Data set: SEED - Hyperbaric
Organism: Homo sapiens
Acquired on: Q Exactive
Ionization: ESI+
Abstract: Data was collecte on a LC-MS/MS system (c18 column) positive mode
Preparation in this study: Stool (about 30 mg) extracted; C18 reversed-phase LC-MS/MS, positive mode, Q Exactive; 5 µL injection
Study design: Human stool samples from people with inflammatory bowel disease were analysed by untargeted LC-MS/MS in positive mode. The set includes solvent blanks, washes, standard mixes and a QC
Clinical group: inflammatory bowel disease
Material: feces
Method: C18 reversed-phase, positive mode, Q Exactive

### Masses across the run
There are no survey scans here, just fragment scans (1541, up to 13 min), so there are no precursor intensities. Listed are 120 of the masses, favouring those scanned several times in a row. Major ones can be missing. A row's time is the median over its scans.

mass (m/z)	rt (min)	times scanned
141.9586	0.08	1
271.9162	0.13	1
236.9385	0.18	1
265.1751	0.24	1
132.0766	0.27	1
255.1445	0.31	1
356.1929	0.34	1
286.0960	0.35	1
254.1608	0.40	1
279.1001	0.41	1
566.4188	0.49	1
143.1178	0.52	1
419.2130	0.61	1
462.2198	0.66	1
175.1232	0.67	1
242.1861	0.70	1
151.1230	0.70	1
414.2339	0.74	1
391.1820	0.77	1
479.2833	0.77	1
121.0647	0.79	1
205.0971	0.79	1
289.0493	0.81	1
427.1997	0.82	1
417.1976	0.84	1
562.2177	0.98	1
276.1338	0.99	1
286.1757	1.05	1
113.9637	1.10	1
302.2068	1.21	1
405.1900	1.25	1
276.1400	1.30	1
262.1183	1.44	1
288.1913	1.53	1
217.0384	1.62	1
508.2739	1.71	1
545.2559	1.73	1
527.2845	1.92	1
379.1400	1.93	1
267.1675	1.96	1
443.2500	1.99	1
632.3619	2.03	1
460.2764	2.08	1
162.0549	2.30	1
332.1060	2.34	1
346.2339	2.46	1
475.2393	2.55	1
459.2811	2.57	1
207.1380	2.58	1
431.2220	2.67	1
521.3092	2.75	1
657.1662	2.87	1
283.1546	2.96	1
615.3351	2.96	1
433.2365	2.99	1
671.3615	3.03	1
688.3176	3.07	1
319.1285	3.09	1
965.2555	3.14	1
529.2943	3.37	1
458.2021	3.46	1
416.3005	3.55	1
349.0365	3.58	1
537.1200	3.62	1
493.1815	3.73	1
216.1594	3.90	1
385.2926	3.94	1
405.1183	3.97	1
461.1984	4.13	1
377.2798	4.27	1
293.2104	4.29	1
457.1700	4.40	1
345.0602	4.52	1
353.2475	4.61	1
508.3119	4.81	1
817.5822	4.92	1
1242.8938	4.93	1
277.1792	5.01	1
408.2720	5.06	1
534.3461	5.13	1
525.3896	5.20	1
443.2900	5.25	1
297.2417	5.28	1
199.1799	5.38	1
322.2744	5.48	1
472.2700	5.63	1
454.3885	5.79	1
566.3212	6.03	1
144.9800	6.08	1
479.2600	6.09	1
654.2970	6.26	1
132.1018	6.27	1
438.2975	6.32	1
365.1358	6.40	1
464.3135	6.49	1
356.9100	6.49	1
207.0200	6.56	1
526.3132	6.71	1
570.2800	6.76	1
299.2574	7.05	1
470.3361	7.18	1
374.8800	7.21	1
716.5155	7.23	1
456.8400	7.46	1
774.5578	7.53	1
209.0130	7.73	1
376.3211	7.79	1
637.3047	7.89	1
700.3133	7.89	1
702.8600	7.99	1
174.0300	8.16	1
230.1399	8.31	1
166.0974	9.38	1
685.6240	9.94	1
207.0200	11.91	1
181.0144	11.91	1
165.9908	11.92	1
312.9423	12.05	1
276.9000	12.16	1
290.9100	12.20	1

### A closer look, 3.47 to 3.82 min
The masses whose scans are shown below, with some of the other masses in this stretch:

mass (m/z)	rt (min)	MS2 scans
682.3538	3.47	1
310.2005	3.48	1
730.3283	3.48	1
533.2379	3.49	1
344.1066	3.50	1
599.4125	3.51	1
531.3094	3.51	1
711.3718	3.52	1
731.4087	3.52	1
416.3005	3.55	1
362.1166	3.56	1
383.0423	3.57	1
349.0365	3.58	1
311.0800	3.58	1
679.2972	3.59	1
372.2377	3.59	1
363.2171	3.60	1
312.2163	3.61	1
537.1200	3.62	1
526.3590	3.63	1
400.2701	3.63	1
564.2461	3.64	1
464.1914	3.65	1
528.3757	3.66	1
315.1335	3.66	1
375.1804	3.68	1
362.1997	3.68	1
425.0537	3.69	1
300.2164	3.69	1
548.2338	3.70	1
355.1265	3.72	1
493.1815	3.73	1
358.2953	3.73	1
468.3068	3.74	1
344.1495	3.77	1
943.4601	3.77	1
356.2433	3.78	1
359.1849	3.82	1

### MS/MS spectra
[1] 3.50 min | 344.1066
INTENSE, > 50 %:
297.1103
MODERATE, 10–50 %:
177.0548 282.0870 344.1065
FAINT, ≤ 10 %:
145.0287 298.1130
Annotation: [M+H-H2O]+ of C17H19N3O4S; best candidate, uncertain: Omeprazole sulfone, COc1ccc2nc(S(=O)(=O)Cc3ncc(C)c(OC)c3C)[nH]c2c1. Another ion of the same compound would help confirm this. Confidence 0.52.
Peaks:
  145.0287 C9H5O2+
  177.0548 C10H9O3+
  282.0870 C15H12N3O3+
  297.1103 C16H15N3O3+•
  344.1065 C17H18N3O3S+ (precursor)

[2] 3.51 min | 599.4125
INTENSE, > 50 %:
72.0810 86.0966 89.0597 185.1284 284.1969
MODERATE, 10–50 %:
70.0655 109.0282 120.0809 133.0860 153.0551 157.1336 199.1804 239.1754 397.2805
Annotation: Ion C29H55N6O7+, likely [M+H]+ of C29H54N6O7; structure open. Confidence 0.75.
Possible structures for C29H54N6O7 [M+H]+ (probability):
  CC(C)CC(NC(=O)C(C)N)C(=O)NC(CC(C)C)C(=O)NC(C(=O)NC(CC(C)C)C(=O)NC(C)C(=O)O)C(C)C: 0.23
  CCC(C)C(NC(=O)C(C)NC(=O)CNC(=O)C(CC(C)C)NC(=O)C(N)CC(C)C)C(=O)NC(CC(C)C)C(=O)O: 0.04
  something else: 0.73
Peaks:
  70.0655 C4H8N+
  72.0810 C4H10N+
  86.0966 C5H12N+
  109.0282 C6H5O2+
  120.0809 C8H10N+
  153.0551 C8H9O3+
  157.1336 C8H17N2O+
  185.1284 C9H17N2O2+
  199.1804 C11H23N2O+
  239.1754 C13H23N2O2+
  284.1969 C14H26N3O3+
  397.2805 C20H37N4O4+

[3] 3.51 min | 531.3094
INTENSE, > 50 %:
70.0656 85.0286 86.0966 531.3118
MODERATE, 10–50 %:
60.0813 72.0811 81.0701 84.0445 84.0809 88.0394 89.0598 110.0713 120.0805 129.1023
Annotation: By mass alone: 129.1023 C6H13N2O+, 120.0805 C8H10N+, 110.0713 C5H8N3+, 89.0598 C4H9O2+, 88.0394 C3H6NO2+, 86.0966 C5H12N+, 85.0286 C4H5O2+, 84.0809 C5H10N+, 84.0445 C4H6NO+, 81.0701 C6H9+, 72.0811 C4H10N+, 70.0656 C4H8N+, 60.0813 C3H10N+. Commonly read as 110.0713 (histidine immonium), 89.0598 (polyethylene glycol unit), 86.0966 (leucine or isoleucine immonium), though other structures fit. No confident formula. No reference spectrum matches.

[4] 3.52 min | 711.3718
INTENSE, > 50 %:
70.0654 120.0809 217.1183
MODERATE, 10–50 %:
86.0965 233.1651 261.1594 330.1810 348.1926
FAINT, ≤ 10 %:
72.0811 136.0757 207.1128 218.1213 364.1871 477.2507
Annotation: Ion C36H51N6O9+, likely [M+H]+ of C36H50N6O9; structure open. Confidence 0.91. Likely class: Polypeptides.
Peaks:
  70.0654 C4H8N+
  72.0811 C4H10N+
  86.0965 C5H12N+
  120.0809 C8H10N+
  136.0757 C8H10NO+
  207.1128 C11H15N2O2+
  217.1183 C9H17N2O4+
  233.1651 C14H21N2O+
  261.1594 C15H21N2O2+
  330.1810 C18H24N3O3+
  348.1926 C18H26N3O4+
  364.1871 C18H26N3O5+
  477.2507 C27H33N4O4+

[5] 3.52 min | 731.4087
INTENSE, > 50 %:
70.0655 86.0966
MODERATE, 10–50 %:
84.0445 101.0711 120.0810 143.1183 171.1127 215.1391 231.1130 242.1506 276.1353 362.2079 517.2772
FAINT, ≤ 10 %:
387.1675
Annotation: Ion C35H55N8O9+, likely [M+H]+ of C35H54N8O9; structure open. Confidence 0.95. Likely class: Polypeptides.
Peaks:
  70.0655 C4H8N+
  84.0445 C4H6NO+
  86.0966 C5H12N+
  101.0711 C4H9N2O+
  120.0810 C8H10N+
  143.1183 C7H15N2O+
  171.1127 C8H15N2O2+
  215.1391 C10H19N2O3+
  231.1130 C13H15N2O2+
  242.1506 C11H20N3O3+
  517.2772 C25H37N6O6+

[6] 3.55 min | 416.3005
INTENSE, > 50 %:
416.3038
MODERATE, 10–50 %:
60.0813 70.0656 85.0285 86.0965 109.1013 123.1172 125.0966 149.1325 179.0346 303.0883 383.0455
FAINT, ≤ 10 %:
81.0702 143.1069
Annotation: [M+H]+ of CAR 15:1;O2, C22H41NO6 (rule-based lipid annotation). Only the carbons, unsaturation and extra oxygens of the chain are known.
Peaks:
  60.0813 C3H10N+
  70.0656 C4H8N+
  81.0702 C6H9+
  85.0285 C4H5O2+
  86.0965 C5H12N+
  109.1013 C8H13+
  123.1172 C9H15+
  125.0966 C8H13O+
  143.1069 C8H15O2+
  149.1325 C11H17+
  179.0346 C9H7O4+
  416.3038 C22H42NO6+ (precursor)

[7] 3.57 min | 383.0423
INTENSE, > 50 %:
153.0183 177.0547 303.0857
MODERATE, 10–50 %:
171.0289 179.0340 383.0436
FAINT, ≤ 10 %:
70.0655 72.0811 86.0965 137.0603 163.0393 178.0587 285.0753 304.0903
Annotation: Ion C16H15O9S+, likely [M+H]+ of C16H14O9S; structure open. Confidence 0.99.
Possible structures for C16H14O9S [M+H]+ (probability):
  hesperetin 3'-O-sulfate, COc1ccc(C2CC(=O)c3c(O)cc(O)cc3O2)cc1OS(=O)(=O)O: 0.08
  Hesperetin 5-sulfate, COc1ccc(C2CC(=O)c3c(cc(O)cc3OS(=O)(=O)O)O2)cc1O: 0.03
  COc1ccc(C=CC(=O)c2c(O)cc(O)cc2O)cc1OS(=O)(=O)O: 0.03
  something else: 0.86
Peaks:
  153.0183 C7H5O4+
  163.0393 C9H7O3+
  171.0289 C7H7O5+
  177.0547 C10H9O3+
  179.0340 C9H7O4+
  303.0857 C16H15O6+
  383.0436 C16H15O9S+ (precursor)

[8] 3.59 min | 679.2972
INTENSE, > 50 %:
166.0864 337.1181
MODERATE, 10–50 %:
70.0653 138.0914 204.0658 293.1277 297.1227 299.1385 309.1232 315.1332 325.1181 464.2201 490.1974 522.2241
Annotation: [M+H]+ of C35H42N4O10; best candidate, uncertain: Hv-NCC-1, COC(=O)C1C(=O)c2c([nH]c(Cc3[nH]c(C=O)c(C)c3CCO)c2C)C1c1[nH]c(CC2NC(=O)C(C(O)CO)=C2C)c(C)c1CCC(=O)O. Confidence 0.55. Likely class: Tetrapyrroles and derivatives.
Possible structures for C35H42N4O10 [M+H]+ (probability):
  Hv-NCC-1, COC(=O)C1C(=O)c2c([nH]c(Cc3[nH]c(C=O)c(C)c3CCO)c2C)C1c1[nH]c(CC2NC(=O)C(C(O)CO)=C2C)c(C)c1CCC(=O)O: 0.55
  something else: 0.45
Peaks:
  70.0653 C4H8N+
  138.0914 C8H12NO+
  166.0864 C9H12NO2+
  204.0658 C11H10NO3+
  293.1277 C18H17N2O2+
  297.1227 C17H17N2O3+
  299.1385 C17H19N2O3+
  309.1232 C18H17N2O3+
  315.1332 C17H19N2O4+
  325.1181 C18H17N2O4+
  337.1181 C19H17N2O4+
  490.1974 C27H28N3O6+
  522.2241 C28H32N3O7+

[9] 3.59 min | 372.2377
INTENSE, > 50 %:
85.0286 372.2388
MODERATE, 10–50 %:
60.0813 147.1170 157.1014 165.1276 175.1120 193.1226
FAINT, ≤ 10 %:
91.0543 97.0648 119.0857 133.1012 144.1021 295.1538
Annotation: Lipid: CAR 12:2;O2 (C19H33NO6, [M+H]+).
Peaks:
  60.0813 C3H10N+
  85.0286 C4H5O2+
  91.0543 C7H7+
  97.0648 C6H9O+
  119.0857 C9H11+
  133.1012 C10H13+
  144.1021 C7H14NO2+
  147.1170 C11H15+
  157.1014 C12H13+
  165.1276 C11H17O+
  175.1120 C12H15O+
  193.1226 C12H17O2+
  295.1538 C16H23O5+
  372.2388 C19H34NO6+ (precursor)

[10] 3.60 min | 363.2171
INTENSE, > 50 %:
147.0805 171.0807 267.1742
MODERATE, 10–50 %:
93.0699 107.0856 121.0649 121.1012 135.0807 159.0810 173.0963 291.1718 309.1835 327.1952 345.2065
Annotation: Ion C21H31O5+, likely [M+H]+ of C21H30O5; structure open. Confidence 0.97. Likely class: Steroids and steroid derivatives.
Possible structures for C21H30O5 [M+H]+ (probability):
  20beta-Dihydroprednisolone, CC12C=CC(=O)C=C1CCC1C2C(O)CC2(C)C1CCC2(O)C(O)CO: 0.19
  CC12CCC3=CC(=O)C=CC3C1C(O)CC1(C)C2CCC1(O)C(O)CO: 0.05
  something else: 0.76
Peaks:
  93.0699 C7H9+
  107.0856 C8H11+
  121.0649 C8H9O+
  121.1012 C9H13+
  135.0807 C9H11O+
  147.0805 C10H11O+
  159.0810 C11H11O+
  171.0807 C12H11O+
  173.0963 C12H13O+
  267.1742 C19H23O+
  327.1952 C21H27O3+
  345.2065 C21H29O4+

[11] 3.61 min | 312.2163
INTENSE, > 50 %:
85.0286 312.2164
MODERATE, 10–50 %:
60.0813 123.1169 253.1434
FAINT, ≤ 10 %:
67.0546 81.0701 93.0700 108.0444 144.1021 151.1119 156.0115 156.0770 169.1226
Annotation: Lipid: CAR 10:2 (C17H29NO4, [M+H]+).
Peaks:
  60.0813 C3H10N+
  67.0546 C5H7+
  81.0701 C6H9+
  85.0286 C4H5O2+
  93.0700 C7H9+
  123.1169 C9H15+
  151.1119 C10H15O+
  253.1434 C14H21O4+
  312.2164 C17H30NO4+ (precursor)

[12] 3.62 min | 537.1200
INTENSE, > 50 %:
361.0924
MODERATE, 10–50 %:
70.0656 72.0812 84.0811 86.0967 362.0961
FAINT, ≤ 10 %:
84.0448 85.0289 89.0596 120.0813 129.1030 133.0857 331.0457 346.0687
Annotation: By mass alone: 120.0813 C8H10N+, 89.0596 C4H9O2+, 86.0967 C5H12N+, 84.0811 C5H10N+, 84.0448 C4H6NO+, 72.0812 C4H10N+, 70.0656 C4H8N+. Commonly read as 86.0967 (leucine or isoleucine immonium), 70.0656 (proline immonium), though other structures fit. Tentative formulas, best first: C19H25N2O16+ 0.16. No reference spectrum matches.

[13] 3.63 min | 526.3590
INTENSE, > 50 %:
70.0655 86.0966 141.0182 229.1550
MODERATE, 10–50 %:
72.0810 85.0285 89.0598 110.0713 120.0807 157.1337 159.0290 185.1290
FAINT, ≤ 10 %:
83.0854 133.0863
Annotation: Ion C26H48N5O6+, likely [M+H]+ of C26H47N5O6; structure open. Confidence 0.89.
Peaks:
  70.0655 C4H8N+
  72.0810 C4H10N+
  83.0854 C6H11+
  85.0285 C4H5O2+
  86.0966 C5H12N+
  110.0713 C5H8N3+
  120.0807 C8H10N+
  141.0182 C6H5O4+
  157.1337 C8H17N2O+
  159.0290 C6H7O5+
  185.1290 C9H17N2O2+
  229.1550 C11H21N2O3+

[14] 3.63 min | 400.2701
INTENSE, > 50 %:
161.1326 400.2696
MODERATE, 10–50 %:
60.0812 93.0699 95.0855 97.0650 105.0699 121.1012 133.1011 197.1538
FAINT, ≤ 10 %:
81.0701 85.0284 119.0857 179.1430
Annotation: A weak lead: CAR 14:2;O2, C21H37NO6, [M+H]+. Confidence 0.59.
Peaks:
  60.0812 C3H10N+
  81.0701 C6H9+
  85.0284 C4H5O2+
  93.0699 C7H9+
  95.0855 C7H11+
  97.0650 C6H9O+
  105.0699 C8H9+
  119.0857 C9H11+
  121.1012 C9H13+
  133.1011 C10H13+
  161.1326 C12H17+
  179.1430 C12H19O+
  197.1538 C12H21O2+
  400.2696 C21H38NO6+ (precursor)

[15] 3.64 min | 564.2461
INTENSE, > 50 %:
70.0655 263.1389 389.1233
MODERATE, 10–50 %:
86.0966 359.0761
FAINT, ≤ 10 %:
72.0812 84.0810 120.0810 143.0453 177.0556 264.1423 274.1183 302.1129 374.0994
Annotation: Ion C29H34N5O7+, likely [M+H]+ of C29H33N5O7; structure open. Confidence 0.96.
Possible structures for C29H33N5O7 [M+H]+ (probability):
  NC(CC(=O)O)C(=O)NC(Cc1c[nH]c2ccccc12)C(=O)N1CCCC1C(=O)NC(Cc1ccccc1)C(=O)O (in silico): 0.14
  NC(Cc1c[nH]c2ccccc12)C(=O)NC(CC(=O)O)C(=O)N1CCCC1C(=O)NC(Cc1ccccc1)C(=O)O: 0.06
  O=CNC(CO)C(=O)NC(Cc1c[nH]c2ccccc12)C(=O)N1CCCC1C(=O)NC(Cc1ccccc1)C(=O)O (in silico): 0.03
  something else: 0.77
Peaks:
  70.0655 C4H8N+
  72.0812 C4H10N+
  84.0810 C5H10N+
  86.0966 C5H12N+
  120.0810 C8H10N+
  143.0453 C5H7N2O3+
  263.1389 C14H19N2O3+
  274.1183 C14H16N3O3+
  359.0761 C19H11N4O4+
  374.0994 C17H16N3O7+
  389.1233 C21H17N4O4+

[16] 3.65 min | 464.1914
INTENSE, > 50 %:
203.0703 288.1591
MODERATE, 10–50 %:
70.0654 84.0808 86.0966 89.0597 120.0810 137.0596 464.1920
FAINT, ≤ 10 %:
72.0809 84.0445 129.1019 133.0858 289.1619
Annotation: Ion C23H30NO9+, likely [M+H]+ of C23H29NO9; structure open. Confidence 0.94. Likely class: Organooxygen compounds.
Possible structures for C23H29NO9 [M+H]+ (probability):
  COc1cc(C=CC=CC(=O)N2CCCCC2)ccc1OC1OC(C(=O)O)C(O)C(O)C1O (in silico): 0.21
  COc1ccc(C=CC=CC(=O)N2CCCCC2)cc1OC1OC(C(=O)O)C(O)C(O)C1O (in silico): 0.03
  something else: 0.76
Peaks:
  70.0654 C4H8N+
  72.0809 C4H10N+
  84.0445 C4H6NO+
  84.0808 C5H10N+
  86.0966 C5H12N+
  89.0597 C4H9O2+
  120.0810 C8H10N+
  133.0858 C6H13O3+
  137.0596 C8H9O2+
  203.0703 C12H11O3+
  288.1591 C17H22NO3+
  464.1920 C23H30NO9+ (precursor)

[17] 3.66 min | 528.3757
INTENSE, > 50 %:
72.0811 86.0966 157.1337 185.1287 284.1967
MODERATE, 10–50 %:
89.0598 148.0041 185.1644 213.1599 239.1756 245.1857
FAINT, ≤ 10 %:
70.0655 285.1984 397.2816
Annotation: Ion C26H50N5O6+, likely [M+H]+ of C26H49N5O6; structure open. Confidence 0.98. Likely class: Carboxylic acids and derivatives.
Peaks:
  70.0655 C4H8N+
  72.0811 C4H10N+
  86.0966 C5H12N+
  157.1337 C8H17N2O+
  185.1287 C9H17N2O2+
  185.1644 C10H21N2O+
  213.1599 C11H21N2O2+
  239.1756 C13H23N2O2+
  245.1857 C12H25N2O3+
  284.1967 C14H26N3O3+
  397.2816 C20H37N4O4+

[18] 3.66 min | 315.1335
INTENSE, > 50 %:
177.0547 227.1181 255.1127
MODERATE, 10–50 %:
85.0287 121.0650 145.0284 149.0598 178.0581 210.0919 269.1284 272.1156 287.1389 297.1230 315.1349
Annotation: Ion C17H19N2O4+, likely [M+H]+ of C17H18N2O4; structure open. Confidence 0.82.
Possible structures for C17H18N2O4 [M+H]+ (probability):
  C=CC1=C(C)C(=O)NC1=Cc1[nH]c(C=O)c(CCC(=O)O)c1C: 0.25
  C=CC1=C(C)C(=Cc2[nH]c(C=O)c(CCC(=O)O)c2C)NC1=O: 0.16
  something else: 0.59
Peaks:
  85.0287 C4H5O2+
  121.0650 C8H9O+
  145.0284 C9H5O2+
  149.0598 C9H9O2+
  177.0547 C10H9O3+
  210.0919 C14H12NO+
  227.1181 C14H15N2O+
  255.1127 C15H15N2O2+
  269.1284 C16H17N2O2+
  272.1156 C15H16N2O3+•
  287.1389 C16H19N2O3+
  297.1230 C17H17N2O3+
  315.1349 C17H19N2O4+ (precursor)

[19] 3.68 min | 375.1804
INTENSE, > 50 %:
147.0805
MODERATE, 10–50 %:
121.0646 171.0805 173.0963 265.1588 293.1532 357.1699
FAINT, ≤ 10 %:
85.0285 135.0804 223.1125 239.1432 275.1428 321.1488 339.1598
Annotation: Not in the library, but it fragments like prednisolone (CC12C=CC(=O)C=C1CCC1C2C(O)CC2(C)C1CCC2(O)C(=O)CO) offset by +13.9793 = +O -H2. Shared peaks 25, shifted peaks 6. Ion C21H27O6+, neutral C21H26O6. Suggests CH2 oxidized to a carbonyl. Treat the relationship as a lead only.
Peaks:
  121.0646 C8H9O+
  135.0804 C9H11O+
  147.0805 C10H11O+
  171.0805 C12H11O+
  173.0963 C12H13O+
  223.1125 C16H15O+
  239.1432 C17H19O+
  265.1588 C19H21O+
  293.1532 C20H21O2+
  321.1488 C21H21O3+
  339.1598 C21H23O4+
  357.1699 C21H25O5+

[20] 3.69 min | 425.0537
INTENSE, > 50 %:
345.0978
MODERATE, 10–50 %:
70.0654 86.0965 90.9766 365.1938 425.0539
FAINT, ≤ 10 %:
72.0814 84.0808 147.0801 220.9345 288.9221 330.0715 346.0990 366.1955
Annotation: Neutral losses: SO3 to 345.0978. By mass alone: 86.0965 C5H12N+, 84.0808 C5H10N+, 72.0814 C4H10N+, 70.0654 C4H8N+. Commonly read as 86.0965 (leucine or isoleucine immonium), 70.0654 (proline immonium), though other structures fit. No confident formula. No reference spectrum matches.

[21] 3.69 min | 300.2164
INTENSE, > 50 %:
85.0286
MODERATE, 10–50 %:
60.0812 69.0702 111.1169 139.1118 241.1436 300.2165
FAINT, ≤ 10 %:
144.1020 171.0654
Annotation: Level 3: CAR 9:1 | C16H29NO4 | [M+H]+. The chain is known only by its carbons and double bonds.
Peaks:
  60.0812 C3H10N+
  69.0702 C5H9+
  85.0286 C4H5O2+
  111.1169 C8H15+
  139.1118 C9H15O+
  241.1436 C13H21O4+
  300.2165 C16H30NO4+ (precursor)

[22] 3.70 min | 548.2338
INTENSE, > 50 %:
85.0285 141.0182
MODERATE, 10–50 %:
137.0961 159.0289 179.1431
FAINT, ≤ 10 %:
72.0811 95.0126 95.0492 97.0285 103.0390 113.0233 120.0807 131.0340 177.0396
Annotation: Composition C24H38NO13+; not identified further. Confidence 0.98. Likely class: Organooxygen compounds.
Peaks:
  85.0285 C4H5O2+
  95.0126 C5H3O2+
  95.0492 C6H7O+
  97.0285 C5H5O2+
  103.0390 C4H7O3+
  113.0233 C5H5O3+
  131.0340 C5H7O4+
  137.0961 C9H13O+
  141.0182 C6H5O4+
  159.0289 C6H7O5+
  177.0396 C6H9O6+
  179.1431 C12H19O+

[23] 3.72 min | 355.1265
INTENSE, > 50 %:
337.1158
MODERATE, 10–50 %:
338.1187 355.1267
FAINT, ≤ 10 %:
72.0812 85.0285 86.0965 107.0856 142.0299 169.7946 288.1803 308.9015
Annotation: Neutral losses: H2O to 337.1158. Tentative formulas, best first: C13H24ClN2O7+ 0.10; C17H20N2NaO5+ 0.10. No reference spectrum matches.

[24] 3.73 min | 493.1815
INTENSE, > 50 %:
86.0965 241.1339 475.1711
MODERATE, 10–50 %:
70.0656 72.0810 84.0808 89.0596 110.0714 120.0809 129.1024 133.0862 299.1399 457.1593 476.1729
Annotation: Neutral losses: H2O to 475.1711. Tentative formulas, best first: C23H29N2O10+ 0.86. Assuming C23H29N2O10+: peaks explained: 475.1711 C23H27N2O9+, 457.1593 C23H25N2O8+, 299.1399 C17H19N2O3+, 241.1339 C15H17N2O+, 133.0862 C6H13O3+, 129.1024 C6H13N2O+, 120.0809 C8H10N+, 89.0596 C4H9O2+, 86.0965 C5H12N+, 84.0808 C5H10N+, 72.0810 C4H10N+, 70.0656 C4H8N+. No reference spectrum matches.

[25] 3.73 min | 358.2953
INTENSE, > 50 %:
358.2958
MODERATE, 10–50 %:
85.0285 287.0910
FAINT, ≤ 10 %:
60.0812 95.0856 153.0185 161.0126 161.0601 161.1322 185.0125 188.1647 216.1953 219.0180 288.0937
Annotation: Best ion formula, uncertain: C20H40NO4+.

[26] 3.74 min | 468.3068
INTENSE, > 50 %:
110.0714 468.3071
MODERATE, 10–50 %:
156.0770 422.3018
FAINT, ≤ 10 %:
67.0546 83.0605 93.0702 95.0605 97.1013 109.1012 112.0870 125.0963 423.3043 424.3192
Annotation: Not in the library, but it fragments like *NC(Cc1cnc[nH]1)C(=O)O with * = one 13:1 alkyl chain offset by +132.0423 = +C5H8O4. (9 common, 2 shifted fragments) Ion C24H42N3O6+, neutral C24H41N3O6. The formula is firmer than the structure.
Peaks:
  83.0605 C4H7N2+
  95.0605 C5H7N2+
  97.1013 C7H13+
  110.0714 C5H8N3+
  112.0870 C5H10N3+
  156.0770 C6H10N3O2+
  422.3018 C23H40N3O4+
  468.3071 C24H42N3O6+ (precursor)

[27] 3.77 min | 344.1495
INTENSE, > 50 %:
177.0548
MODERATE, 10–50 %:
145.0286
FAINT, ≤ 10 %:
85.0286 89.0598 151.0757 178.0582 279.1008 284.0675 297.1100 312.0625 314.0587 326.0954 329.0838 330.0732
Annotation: Composition C19H22NO5+; not identified further. Confidence 1.00. Likely class: Cinnamic acids and derivatives.
Peaks:
  85.0286 C4H5O2+
  145.0286 C9H5O2+
  151.0757 C9H11O2+
  177.0548 C10H9O3+

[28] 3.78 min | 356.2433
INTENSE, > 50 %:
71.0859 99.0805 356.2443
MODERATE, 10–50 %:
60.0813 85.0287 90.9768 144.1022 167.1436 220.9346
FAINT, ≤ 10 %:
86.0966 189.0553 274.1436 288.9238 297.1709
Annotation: A weak lead: CAR 12:2;O, C19H33NO5, [M+H]+. Confidence 0.80.
Peaks:
  60.0813 C3H10N+
  71.0859 C5H11+
  85.0287 C4H5O2+
  99.0805 C6H11O+
  144.1022 C7H14NO2+
  167.1436 C11H19O+
  189.0553 C11H9O3+
  297.1709 C16H25O5+
  356.2443 C19H34NO5+ (precursor)

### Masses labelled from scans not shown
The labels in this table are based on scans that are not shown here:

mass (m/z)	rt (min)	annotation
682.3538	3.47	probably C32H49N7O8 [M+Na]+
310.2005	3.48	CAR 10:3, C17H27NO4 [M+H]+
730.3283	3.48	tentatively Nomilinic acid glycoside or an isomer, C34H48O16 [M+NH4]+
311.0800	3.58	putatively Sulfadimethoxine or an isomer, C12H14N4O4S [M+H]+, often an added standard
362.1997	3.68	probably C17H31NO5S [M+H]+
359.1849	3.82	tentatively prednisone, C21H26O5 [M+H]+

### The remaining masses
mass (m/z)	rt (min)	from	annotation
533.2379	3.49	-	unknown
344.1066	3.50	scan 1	tentatively Omeprazole sulfone, C17H19N3O4S [M+H-H2O]+
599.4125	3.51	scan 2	probably C29H54N6O7 [M+H]+
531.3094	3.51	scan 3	unknown
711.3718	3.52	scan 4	probably C36H50N6O9 [M+H]+
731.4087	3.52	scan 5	probably C35H54N8O9 [M+H]+
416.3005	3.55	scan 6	CAR 15:1;O2, C22H41NO6 [M+H]+
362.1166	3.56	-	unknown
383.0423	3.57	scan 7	probably C16H14O9S [M+H]+
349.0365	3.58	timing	probably [M+K]+ of the molecule that gives 311.0800 (putatively Sulfadimethoxine or an isomer), often an added standard
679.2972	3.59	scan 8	tentatively Hv-NCC-1, C35H42N4O10 [M+H]+
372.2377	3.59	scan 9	CAR 12:2;O2, C19H33NO6 [M+H]+
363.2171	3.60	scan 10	probably C21H30O5 [M+H]+
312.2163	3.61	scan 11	CAR 10:2, C17H29NO4 [M+H]+
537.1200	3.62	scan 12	unknown
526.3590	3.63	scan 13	probably C26H47N5O6 [M+H]+
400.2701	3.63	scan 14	tentatively CAR 14:2;O2, C21H37NO6 [M+H]+
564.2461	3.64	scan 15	probably C29H33N5O7 [M+H]+
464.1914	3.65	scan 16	probably C23H29NO9 [M+H]+
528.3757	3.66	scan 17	probably C26H49N5O6 [M+H]+
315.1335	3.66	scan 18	probably C17H18N2O4 [M+H]+
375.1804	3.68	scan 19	C21H27O6+
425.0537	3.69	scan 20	unknown
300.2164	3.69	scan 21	CAR 9:1, C16H29NO4 [M+H]+
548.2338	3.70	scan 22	C24H38NO13+
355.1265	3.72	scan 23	unknown
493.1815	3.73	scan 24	unknown
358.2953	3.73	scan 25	tentatively C20H40NO4+
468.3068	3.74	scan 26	C24H42N3O6+
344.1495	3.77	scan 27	C19H22NO5+
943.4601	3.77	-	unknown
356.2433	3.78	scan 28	tentatively CAR 12:2;O, C19H33NO5 [M+H]+

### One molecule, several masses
- At 3.58 min, 2 masses probably come from one molecule, putatively Sulfadimethoxine or an isomer (C12H14N4O4S), often an added standard: 311.0800 [M+H]+ and 349.0365 [M+K]+.